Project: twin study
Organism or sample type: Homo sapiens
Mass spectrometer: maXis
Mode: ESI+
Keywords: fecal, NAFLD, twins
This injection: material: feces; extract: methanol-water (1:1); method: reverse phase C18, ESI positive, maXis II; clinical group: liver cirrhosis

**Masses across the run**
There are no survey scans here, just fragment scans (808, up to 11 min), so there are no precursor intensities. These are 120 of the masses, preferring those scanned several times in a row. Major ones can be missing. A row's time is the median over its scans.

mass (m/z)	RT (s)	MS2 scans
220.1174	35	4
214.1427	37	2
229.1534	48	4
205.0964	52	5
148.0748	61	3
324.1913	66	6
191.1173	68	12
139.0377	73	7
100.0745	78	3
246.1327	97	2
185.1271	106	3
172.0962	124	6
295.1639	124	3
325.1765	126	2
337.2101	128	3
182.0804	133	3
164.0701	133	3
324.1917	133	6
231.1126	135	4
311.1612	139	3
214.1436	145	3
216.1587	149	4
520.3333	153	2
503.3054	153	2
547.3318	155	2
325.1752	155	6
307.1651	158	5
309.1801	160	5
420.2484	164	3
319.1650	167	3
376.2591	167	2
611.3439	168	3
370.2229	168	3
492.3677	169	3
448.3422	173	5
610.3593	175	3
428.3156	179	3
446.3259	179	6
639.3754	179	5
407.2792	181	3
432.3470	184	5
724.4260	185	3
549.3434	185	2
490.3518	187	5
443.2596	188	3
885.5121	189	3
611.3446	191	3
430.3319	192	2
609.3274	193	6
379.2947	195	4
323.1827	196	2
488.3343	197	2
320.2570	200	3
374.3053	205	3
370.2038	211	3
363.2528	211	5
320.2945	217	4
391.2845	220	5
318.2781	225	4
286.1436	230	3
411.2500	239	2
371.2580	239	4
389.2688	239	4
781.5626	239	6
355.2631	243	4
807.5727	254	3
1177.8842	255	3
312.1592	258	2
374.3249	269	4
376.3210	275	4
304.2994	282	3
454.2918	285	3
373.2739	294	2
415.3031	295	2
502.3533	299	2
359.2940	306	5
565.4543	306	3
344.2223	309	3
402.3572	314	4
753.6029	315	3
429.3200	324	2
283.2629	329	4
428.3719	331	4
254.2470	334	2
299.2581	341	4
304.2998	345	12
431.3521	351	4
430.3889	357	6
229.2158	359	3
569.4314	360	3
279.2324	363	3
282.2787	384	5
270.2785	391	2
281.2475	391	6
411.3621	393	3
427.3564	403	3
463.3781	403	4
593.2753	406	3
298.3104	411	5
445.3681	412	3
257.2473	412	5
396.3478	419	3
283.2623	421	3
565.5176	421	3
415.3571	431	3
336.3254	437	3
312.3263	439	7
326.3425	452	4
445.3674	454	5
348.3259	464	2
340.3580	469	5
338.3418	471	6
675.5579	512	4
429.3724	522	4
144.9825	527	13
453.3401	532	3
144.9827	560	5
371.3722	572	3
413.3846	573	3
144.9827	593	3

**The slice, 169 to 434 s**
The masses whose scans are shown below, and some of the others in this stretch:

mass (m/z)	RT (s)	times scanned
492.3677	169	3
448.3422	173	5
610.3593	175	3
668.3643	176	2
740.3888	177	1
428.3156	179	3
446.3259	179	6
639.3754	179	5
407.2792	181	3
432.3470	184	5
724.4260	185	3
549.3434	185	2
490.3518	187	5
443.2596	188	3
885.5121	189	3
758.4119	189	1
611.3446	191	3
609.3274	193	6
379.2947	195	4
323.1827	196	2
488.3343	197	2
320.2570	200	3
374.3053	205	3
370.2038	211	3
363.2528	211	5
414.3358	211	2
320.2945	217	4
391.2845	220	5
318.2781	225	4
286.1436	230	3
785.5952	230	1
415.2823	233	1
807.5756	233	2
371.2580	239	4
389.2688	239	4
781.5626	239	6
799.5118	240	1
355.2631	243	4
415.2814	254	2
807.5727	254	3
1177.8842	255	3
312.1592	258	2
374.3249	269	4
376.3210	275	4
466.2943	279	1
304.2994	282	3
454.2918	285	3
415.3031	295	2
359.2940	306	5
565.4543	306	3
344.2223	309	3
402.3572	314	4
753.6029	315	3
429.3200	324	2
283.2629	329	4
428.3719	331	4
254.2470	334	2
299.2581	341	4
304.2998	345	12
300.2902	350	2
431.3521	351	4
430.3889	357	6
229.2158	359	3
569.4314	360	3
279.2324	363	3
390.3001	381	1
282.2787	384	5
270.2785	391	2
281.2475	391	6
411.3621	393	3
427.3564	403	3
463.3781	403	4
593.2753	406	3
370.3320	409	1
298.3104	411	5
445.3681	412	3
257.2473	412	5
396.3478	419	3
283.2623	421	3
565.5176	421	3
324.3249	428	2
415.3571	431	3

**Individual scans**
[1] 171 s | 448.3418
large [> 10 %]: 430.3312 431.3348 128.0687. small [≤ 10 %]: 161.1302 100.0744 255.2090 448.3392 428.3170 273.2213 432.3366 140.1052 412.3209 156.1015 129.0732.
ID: Composition C27H46NO4+; not identified further. Estimated probability 1.00. Likely class: Steroids and steroid derivatives.
Assigned peaks:
100.0744 = C5H10NO+
128.0687 = C6H10NO2+
161.1302 = C12H17+
255.2090 = C19H27+
430.3312 = C27H44NO3+ (loss of H2O)

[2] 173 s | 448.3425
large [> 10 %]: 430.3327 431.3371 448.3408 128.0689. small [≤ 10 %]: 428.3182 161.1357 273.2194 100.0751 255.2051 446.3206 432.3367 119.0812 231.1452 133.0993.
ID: Composition C27H46NO4+; not identified further. Estimated probability 1.00. Likely class: Steroids and steroid derivatives.
Assigned peaks:
100.0751 = C5H10NO+
128.0689 = C6H10NO2+
273.2194 = C19H29O+
430.3327 = C27H44NO3+ (loss of H2O)
448.3408 = C27H46NO4+ (precursor)

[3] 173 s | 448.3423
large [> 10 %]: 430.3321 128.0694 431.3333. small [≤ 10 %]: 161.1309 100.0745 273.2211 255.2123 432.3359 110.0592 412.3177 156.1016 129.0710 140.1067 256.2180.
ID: Composition C27H46NO4+; not identified further. Estimated probability 1.00. Likely class: Steroids and steroid derivatives.
Assigned peaks:
100.0745 = C5H10NO+
128.0694 = C6H10NO2+
161.1309 = C12H17+
430.3321 = C27H44NO3+ (loss of H2O)

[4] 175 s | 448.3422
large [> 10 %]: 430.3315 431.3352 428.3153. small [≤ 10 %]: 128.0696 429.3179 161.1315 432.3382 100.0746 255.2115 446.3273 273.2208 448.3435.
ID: Composition C27H46NO4+; not identified further. Estimated probability 1.00. Likely class: Steroids and steroid derivatives.
Assigned peaks:
128.0696 = C6H10NO2+
430.3315 = C27H44NO3+ (loss of H2O)
448.3435 = C27H46NO4+ (precursor)

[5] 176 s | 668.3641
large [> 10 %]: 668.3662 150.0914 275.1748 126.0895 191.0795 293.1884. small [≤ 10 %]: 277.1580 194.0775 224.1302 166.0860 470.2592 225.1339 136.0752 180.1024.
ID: Small ions: 150.0914 C9H12NO+.

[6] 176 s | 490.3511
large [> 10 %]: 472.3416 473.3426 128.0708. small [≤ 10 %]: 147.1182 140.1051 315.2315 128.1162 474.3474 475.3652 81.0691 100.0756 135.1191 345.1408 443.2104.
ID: Composition C29H48NO5+; not identified further. Estimated probability 0.99.
Assigned peaks:
128.0708 = C6H10NO2+
140.1051 = C8H14NO+
472.3416 = C29H46NO4+ (loss of H2O)

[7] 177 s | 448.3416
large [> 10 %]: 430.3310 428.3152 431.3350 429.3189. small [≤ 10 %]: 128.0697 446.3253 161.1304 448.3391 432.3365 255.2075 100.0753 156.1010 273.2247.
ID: Composition C27H46NO4+; not identified further. Estimated probability 1.00. Likely class: Steroids and steroid derivatives.
Assigned peaks:
128.0697 = C6H10NO2+
430.3310 = C27H44NO3+ (loss of H2O)
448.3391 = C27H46NO4+ (precursor)

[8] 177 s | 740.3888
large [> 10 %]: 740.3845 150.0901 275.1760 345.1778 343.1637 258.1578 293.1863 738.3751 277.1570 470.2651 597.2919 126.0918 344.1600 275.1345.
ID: Small ions: 126.0918 C7H12NO+.

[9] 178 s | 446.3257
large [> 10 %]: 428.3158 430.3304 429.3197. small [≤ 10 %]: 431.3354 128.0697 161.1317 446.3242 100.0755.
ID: Composition C27H44NO4+; not identified further. Estimated probability 0.99. Likely class: Steroids and steroid derivatives.
Assigned peaks:
128.0697 = C6H10NO2+
428.3158 = C27H42NO3+ (loss of H2O)
446.3242 = C27H44NO4+ (precursor)

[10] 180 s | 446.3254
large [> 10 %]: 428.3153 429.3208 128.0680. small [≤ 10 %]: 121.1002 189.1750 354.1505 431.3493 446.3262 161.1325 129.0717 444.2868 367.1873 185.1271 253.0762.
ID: Composition C27H44NO4+; not identified further. Estimated probability 0.93. Likely class: Steroids and steroid derivatives.
Assigned peaks:
121.1002 = C9H13+
161.1325 = C12H17+
428.3153 = C27H42NO3+ (loss of H2O)
446.3262 = C27H44NO4+ (precursor)

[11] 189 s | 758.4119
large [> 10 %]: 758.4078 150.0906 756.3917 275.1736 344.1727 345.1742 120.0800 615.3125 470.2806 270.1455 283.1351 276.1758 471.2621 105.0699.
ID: Small ions: 120.0800 C8H10N+, 105.0699 C8H9+.

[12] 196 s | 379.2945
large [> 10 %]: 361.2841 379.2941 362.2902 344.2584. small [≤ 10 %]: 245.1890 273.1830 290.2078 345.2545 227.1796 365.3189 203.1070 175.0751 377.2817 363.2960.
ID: C22H39N2O3+; most likely C22H38N2O3 as [M+H]+. No structure assigned. Estimated probability 0.82.
Assigned peaks:
203.1070 = C13H15O2+
245.1890 = C17H25O+
290.2078 = C18H28NO2+ (loss of C4H11NO)
344.2584 = C22H34NO2+ (loss of H2O + NH3)
345.2545 = C21H33N2O2+
361.2841 = C22H37N2O2+ (loss of H2O)
379.2941 = C22H39N2O3+ (precursor)

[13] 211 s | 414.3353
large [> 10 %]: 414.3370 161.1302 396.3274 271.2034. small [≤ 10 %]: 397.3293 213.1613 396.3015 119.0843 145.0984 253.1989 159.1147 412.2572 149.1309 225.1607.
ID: Composition C27H44NO2+; not identified further. Estimated probability 0.97. Likely class: Steroids and steroid derivatives.
Chance of each structure for C27H43NO2 [M+H]+:
Rubijervine, CC1CCC2C(C)C3C(CC4C5CC=C6CC(O)CCC6(C)C5CC(O)C43C)N2C1, p=14%
CC1CCC2(NC1)OC1CC3C4C=CC5CC(O)CCC5(C)C4CCC3(C)C1C2C, p=10%
CC1CCNC2(C1)OC1CC3C4CC=C5CC(O)CCC5(C)C4CCC3(C)C1C2C, p=8%
5alpha-Spirosolan-3-on, CC1CCC2(NC1)OC1CC3C4CCC5CC(=O)CCC5(C)C4CCC3(C)C1C2C, p=6%
CC1CCC2(NC1)OC1CC3C4CCC5CC(O)=CCC5(C)C4CCC3(C)C1C2C, p=5%
not listed, p=57%
Assigned peaks:
119.0843 = C9H11+
149.1309 = C11H17+
159.1147 = C12H15+
161.1302 = C12H17+
213.1613 = C16H21+
225.1607 = C17H21+
271.2034 = C19H27O+
414.3370 = C27H44NO2+ (precursor)

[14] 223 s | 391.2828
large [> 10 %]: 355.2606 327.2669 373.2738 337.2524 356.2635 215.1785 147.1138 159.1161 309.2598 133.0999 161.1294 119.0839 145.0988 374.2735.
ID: C24H39O4+; most likely C24H38O4 as [M+H]+. No structure assigned. Estimated probability 0.94. Likely class: Steroids and steroid derivatives.
Chance of each structure for C24H38O4 [M+H]+:
12-Ketolithocholic acid, CC(CCC(=O)O)C1CCC2C3CCC4CC(O)CCC4(C)C3CC(=O)C12C, p=24%
7beta-Hydroxy-12-oxo-5beta-cholan-24-oic Acid, CC(CCC(=O)O)C1CCC2C3C(O)CC4CCCCC4(C)C3CC(=O)C12C, p=5%
CC(CC(O)C(=O)O)C1CCC2C3CCC4CCCCC4(C)C3CC(=O)C12C, p=4%
3beta-Hydroxy-11-oxo-5beta-cholan-24-oic Acid, CC(CCC(=O)O)C1CCC2C3CCC4CC(O)CCC4(C)C3C(=O)CC12C, p=4%
CC(CCC(=O)O)C1CCC2C3CCC4CCCCC4(C)C3C(=O)C(O)C12C, p=4%
not listed, p=59%
Assigned peaks:
119.0839 = C9H11+
133.0999 = C10H13+
159.1161 = C12H15+
215.1785 = C16H23+
327.2669 = C23H35O+ (loss of CH2O2 + H2O)
337.2524 = C24H33O+ (loss of 3 H2O)
355.2606 = C24H35O2+ (loss of 2 H2O)
373.2738 = C24H37O3+ (loss of H2O)

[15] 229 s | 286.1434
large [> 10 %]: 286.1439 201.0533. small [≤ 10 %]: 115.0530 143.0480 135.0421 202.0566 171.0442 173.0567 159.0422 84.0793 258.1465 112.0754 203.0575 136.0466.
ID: Level 2: Piperine | C17H19NO3 | [M+H]+ | O=C(C=CC=Cc1ccc2c(c1)OCO2)N1CCCCC1 No standard was run, so an isomer is possible. (Alkaloids and derivatives).
Assigned peaks:
84.0793 = C5H10N+ tetrahydropyridinium (piperidine type)
112.0754 = C6H10NO+ from *C(=O)N1CCCCC1
115.0530 = C9H7+
135.0421 = C8H7O2+
143.0480 = C10H7O+
159.0422 = C10H7O2+
171.0442 = C11H7O2+
201.0533 = C12H9O3+ from *C(=O)C=CC=Cc1ccc2c(c1)OCO2
286.1439 = C17H20NO3+ (precursor)

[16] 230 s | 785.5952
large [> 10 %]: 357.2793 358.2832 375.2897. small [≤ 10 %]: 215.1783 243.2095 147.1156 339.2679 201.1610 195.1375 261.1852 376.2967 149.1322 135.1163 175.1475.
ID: Composition C48H81O8+; not identified further. Estimated probability 1.00. Likely class: Steroids and steroid derivatives.
Assigned peaks:
147.1156 = C11H15+
201.1610 = C15H21+
215.1783 = C16H23+
243.2095 = C18H27+
339.2679 = C24H35O+
357.2793 = C24H37O2+
375.2897 = C24H39O3+

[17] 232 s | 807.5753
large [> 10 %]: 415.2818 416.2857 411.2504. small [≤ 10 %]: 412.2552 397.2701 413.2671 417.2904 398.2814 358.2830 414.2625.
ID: Composition C48H80NaO8+; not identified further. Estimated probability 0.93. Likely class: Steroids and steroid derivatives.

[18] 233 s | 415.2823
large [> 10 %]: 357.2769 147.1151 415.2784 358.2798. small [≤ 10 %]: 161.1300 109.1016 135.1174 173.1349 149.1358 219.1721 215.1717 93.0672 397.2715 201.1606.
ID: Formula C24H40O4, ion [M+Na]+. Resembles ChenoDeoxyCholic acid (OC1CC2CC(O)CCC2(C)C2CCC3(C)C(C(C)CCC(=O)O)CCC3C12) but not peak for peak; possibly an isomer. The isomer Isodeoxycholic acid (CC(CCC(=O)O)C1CCC2C3C(O)CC4CCCCC4(C)C3CC(O)C12C) fits about as well. Class: Steroids and steroid derivatives.
Assigned peaks:
109.1016 = C8H13+
147.1151 = C11H15+
397.2715 = C24H38NaO3+ (loss of H2O)
415.2784 = C24H40NaO4+ (precursor)

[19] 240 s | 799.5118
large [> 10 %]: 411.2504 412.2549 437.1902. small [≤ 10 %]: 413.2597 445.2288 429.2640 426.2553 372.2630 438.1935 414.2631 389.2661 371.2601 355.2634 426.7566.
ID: Composition C48H72NaO8+; not identified further. Estimated probability 1.00. Likely class: Steroids and steroid derivatives.
Assigned peaks:
445.2288 = C27H34NaO4+

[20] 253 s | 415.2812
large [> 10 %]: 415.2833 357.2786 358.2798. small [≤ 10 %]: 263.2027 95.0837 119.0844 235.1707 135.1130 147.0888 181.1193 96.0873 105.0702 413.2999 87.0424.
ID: Composition C24H40NaO4+; not identified further. Estimated probability 0.98. Likely class: Steroids and steroid derivatives.
Chance of each structure for C24H40O4 [M+Na]+:
Deoxycholic acid, CC(CCC(=O)O)C1CCC2C3CCC4CC(O)CCC4(C)C3CC(O)C12C, p=7%
Isodeoxycholic acid, CC(CCC(=O)O)C1CCC2C3C(O)CC4CCCCC4(C)C3CC(O)C12C, p=5%
ChenoDeoxyCholic acid, CC(CCC(=O)O)C1CCC2C3C(O)CC4CC(O)CCC4(C)C3CCC12C, p=3%
not listed, p=85%
Assigned peaks:
87.0424 = C4H7O2+
105.0702 = C8H9+
119.0844 = C9H11+
181.1193 = C9H18NaO2+
357.2786 = C24H37O2+
415.2833 = C24H40NaO4+ (precursor)

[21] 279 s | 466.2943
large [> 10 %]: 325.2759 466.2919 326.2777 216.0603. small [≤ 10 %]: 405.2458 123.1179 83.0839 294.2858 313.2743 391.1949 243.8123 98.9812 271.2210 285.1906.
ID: Tentative composition C22H45NO7P+.

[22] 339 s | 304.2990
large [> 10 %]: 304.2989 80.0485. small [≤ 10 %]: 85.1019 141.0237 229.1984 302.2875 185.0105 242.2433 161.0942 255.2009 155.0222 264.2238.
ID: Composition C21H38N+; not identified further. Estimated probability 1.00. Likely class: Pyridines and derivatives.
Assigned peaks:
80.0485 = C5H6N+
85.1019 = C6H13+
304.2989 = C21H38N+ (precursor)

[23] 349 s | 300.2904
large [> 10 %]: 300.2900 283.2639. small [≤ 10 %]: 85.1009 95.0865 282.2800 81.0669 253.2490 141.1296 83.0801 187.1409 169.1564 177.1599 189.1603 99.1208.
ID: Composition C18H38NO2+; not identified further. Estimated probability 0.99.
Assigned peaks:
85.1009 = C6H13+
169.1564 = C11H21O+
253.2490 = C17H33O+ (loss of CH5NO)
283.2639 = C18H35O2+ (loss of NH3)
300.2900 = C18H38NO2+ (precursor)

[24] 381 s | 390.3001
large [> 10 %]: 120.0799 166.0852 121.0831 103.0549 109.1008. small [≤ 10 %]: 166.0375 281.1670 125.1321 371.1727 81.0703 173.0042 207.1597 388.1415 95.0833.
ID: C24H39NO3, [M+H]+: Phe-C15:0 or an isomer (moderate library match). CCCCCCCCCCCCCCC(=O)NC(Cc1ccccc1)C(=O)O Branching and double-bond position are not determined by this spectrum.
Assigned peaks:
103.0549 = C8H7+
109.1008 = C8H13+
120.0799 = C8H10N+
166.0852 = C9H12NO2+

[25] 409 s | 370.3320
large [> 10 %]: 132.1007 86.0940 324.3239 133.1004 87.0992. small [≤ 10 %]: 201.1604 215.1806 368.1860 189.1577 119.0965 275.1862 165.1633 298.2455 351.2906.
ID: Composition C22H44NO3+; not identified further. Estimated probability 1.00.
Assigned peaks:
132.1007 = C6H14NO2+
133.1004 = C10H13+
165.1633 = C12H21+
324.3239 = C21H42NO+ (loss of CH2O2)

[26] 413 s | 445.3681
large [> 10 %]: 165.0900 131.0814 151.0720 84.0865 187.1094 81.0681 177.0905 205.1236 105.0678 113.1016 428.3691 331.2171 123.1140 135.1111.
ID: Tentative composition C29H49O3+.

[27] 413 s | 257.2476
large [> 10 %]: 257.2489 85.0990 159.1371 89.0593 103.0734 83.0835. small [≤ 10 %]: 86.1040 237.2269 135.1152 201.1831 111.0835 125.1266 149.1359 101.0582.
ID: Neutral losses: C4H8 to 201.1831. Small ions: 89.0593 C4H9O2+.

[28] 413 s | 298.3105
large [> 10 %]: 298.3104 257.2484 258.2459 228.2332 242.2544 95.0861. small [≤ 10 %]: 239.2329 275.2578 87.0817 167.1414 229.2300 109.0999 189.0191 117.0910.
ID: Tentative composition C19H40NO+.

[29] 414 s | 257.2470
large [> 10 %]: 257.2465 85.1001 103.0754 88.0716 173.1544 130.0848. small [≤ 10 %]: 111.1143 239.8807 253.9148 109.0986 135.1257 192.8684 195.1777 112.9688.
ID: Composition C16H33O2+; not identified further.

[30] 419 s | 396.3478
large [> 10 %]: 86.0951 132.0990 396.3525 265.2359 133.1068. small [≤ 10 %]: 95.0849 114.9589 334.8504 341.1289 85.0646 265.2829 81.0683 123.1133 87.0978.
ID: C24H46NO3+; most likely C24H45NO3 as [M+H]+. No structure assigned. Estimated probability 0.92. Likely class: Carboxylic acids and derivatives. A better scan would help confirm this.
Assigned peaks:
81.0683 = C6H9+
85.0646 = C5H9O+
86.0951 = C5H12N+
95.0849 = C7H11+

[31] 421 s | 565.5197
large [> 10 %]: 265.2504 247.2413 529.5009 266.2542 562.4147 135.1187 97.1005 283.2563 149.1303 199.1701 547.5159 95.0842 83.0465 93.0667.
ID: Composition C36H69O4+; not identified further. A better scan would help confirm this. Estimated probability 0.91.
Assigned peaks:
95.0842 = C7H11+
97.1005 = C7H13+
149.1303 = C11H17+
247.2413 = C18H31+
265.2504 = C18H33O+

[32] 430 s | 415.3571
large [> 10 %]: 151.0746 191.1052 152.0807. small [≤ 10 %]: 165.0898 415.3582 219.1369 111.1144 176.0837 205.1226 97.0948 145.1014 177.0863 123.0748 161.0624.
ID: Tentative composition C28H47O2+. A better scan would help confirm this. Estimated probability 0.81.
Chance of each structure for C28H46O2 [M+H]+:
dehydro-gamma-tocopherol, Cc1c(O)cc2c(c1C)OC(C)(CCCC(C)CCCC(C)CCCC(C)C)C=C2, p=10%
CC(=CCCC1(C)CCc2cc(O)c(C)c(C)c2O1)CCCC(C)CCCC(C)C, p=6%
CC(C)=CCCC(C)CCCC(C)CCCC1(C)CCc2cc(O)c(C)c(C)c2O1, p=6%
CC(=CCCC(C)CCCC1(C)CCc2c(C)c(O)cc(C)c2O1)CCCC(C)C, p=4%
CC(=CCCC(C)CCCC1(C)CCc2cc(O)c(C)c(C)c2O1)CCCC(C)C, p=4%
not listed, p=70%
Assigned peaks:
151.0746 = C9H11O2+
165.0898 = C10H13O2+
191.1052 = C12H15O2+
205.1226 = C13H17O2+
219.1369 = C14H19O2+
415.3582 = C28H47O2+ (precursor)

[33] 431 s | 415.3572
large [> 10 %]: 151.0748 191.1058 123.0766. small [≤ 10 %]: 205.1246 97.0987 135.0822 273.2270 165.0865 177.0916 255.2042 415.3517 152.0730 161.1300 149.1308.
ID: Tentative composition C28H47O2+. A better scan would help confirm this. Estimated probability 0.81.
Chance of each structure for C28H46O2 [M+H]+:
dehydro-gamma-tocopherol, Cc1c(O)cc2c(c1C)OC(C)(CCCC(C)CCCC(C)CCCC(C)C)C=C2, p=10%
CC(=CCCC1(C)CCc2cc(O)c(C)c(C)c2O1)CCCC(C)CCCC(C)C, p=6%
CC(C)=CCCC(C)CCCC(C)CCCC1(C)CCc2cc(O)c(C)c(C)c2O1, p=6%
CC(=CCCC(C)CCCC1(C)CCc2c(C)c(O)cc(C)c2O1)CCCC(C)C, p=4%
CC(=CCCC(C)CCCC1(C)CCc2cc(O)c(C)c(C)c2O1)CCCC(C)C, p=4%
not listed, p=70%
Assigned peaks:
151.0748 = C9H11O2+
191.1058 = C12H15O2+
415.3517 = C28H47O2+ (precursor)

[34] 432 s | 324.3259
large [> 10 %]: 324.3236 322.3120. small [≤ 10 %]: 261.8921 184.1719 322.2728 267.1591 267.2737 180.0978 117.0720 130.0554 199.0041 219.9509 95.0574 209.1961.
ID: Tentative composition C21H42NO+. A better scan would help confirm this.

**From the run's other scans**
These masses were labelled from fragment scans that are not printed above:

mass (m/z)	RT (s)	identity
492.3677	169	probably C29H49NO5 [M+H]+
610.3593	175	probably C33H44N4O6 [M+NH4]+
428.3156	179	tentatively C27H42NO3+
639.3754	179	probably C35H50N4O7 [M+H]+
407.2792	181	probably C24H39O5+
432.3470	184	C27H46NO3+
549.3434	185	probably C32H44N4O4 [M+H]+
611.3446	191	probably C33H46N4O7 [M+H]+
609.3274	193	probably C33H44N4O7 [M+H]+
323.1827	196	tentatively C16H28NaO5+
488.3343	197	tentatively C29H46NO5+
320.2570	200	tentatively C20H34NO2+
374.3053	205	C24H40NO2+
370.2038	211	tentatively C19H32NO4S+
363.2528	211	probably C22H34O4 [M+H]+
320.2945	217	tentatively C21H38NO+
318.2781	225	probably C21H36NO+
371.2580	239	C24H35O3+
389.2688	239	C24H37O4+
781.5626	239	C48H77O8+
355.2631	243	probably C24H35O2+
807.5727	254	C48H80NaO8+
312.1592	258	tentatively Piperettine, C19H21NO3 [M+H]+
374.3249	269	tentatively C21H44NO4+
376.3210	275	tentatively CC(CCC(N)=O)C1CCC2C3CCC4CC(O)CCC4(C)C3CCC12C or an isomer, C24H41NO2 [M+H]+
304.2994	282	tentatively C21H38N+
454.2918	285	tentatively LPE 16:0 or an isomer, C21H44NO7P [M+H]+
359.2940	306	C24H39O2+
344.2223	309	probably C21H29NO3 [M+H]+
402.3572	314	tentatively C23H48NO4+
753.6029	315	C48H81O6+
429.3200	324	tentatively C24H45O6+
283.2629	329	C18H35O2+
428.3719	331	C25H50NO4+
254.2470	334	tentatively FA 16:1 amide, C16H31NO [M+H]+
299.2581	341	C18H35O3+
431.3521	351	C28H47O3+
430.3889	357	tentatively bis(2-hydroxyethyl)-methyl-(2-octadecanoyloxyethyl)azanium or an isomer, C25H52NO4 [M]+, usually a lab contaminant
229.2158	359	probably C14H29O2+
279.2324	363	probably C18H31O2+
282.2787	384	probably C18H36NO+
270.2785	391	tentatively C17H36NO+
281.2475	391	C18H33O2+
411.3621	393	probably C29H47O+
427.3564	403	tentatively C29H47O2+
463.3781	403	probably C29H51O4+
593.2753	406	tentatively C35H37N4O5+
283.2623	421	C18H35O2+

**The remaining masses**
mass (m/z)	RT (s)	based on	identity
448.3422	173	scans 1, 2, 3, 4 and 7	C27H46NO4+
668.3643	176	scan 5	unassigned
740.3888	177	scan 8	unassigned
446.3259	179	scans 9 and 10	C27H44NO4+
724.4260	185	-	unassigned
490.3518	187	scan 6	C29H48NO5+
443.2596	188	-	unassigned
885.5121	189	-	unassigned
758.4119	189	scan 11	unassigned
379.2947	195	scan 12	probably C22H38N2O3 [M+H]+
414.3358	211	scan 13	C27H44NO2+
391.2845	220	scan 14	probably C24H38O4 [M+H]+
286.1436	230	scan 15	putatively Piperine, C17H19NO3 [M+H]+
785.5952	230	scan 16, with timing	probably [2M+H]+ of the molecule that gives 415.2823 (tentatively ChenoDeoxyCholic acid or an isomer)
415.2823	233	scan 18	tentatively ChenoDeoxyCholic acid or an isomer, C24H40O4 [M+Na]+
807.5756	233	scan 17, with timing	probably [2M+Na]+ of the molecule that gives 415.2823 (tentatively ChenoDeoxyCholic acid or an isomer)
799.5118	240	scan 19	C48H72NaO8+
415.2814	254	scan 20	C24H40NaO4+
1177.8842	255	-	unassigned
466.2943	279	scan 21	tentatively C22H45NO7P+
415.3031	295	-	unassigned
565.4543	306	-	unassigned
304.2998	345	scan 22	C21H38N+
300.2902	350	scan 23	C18H38NO2+
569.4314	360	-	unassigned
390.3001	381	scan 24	tentatively Phe-C15:0 or an isomer, C24H39NO3 [M+H]+
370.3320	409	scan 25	C22H44NO3+
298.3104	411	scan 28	tentatively C19H40NO+
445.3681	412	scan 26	tentatively C29H49O3+
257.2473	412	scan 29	probably C16H33O2+
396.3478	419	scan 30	probably C24H45NO3 [M+H]+
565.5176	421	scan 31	probably C36H69O4+
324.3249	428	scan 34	tentatively C21H42NO+
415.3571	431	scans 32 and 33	tentatively C28H47O2+

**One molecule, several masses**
- At 233 s, 3 masses probably come from one molecule, tentatively ChenoDeoxyCholic acid or an isomer (C24H40O4): 415.2823 [M+Na]+, 785.5952 [2M+H]+ and 807.5756 [2M+Na]+.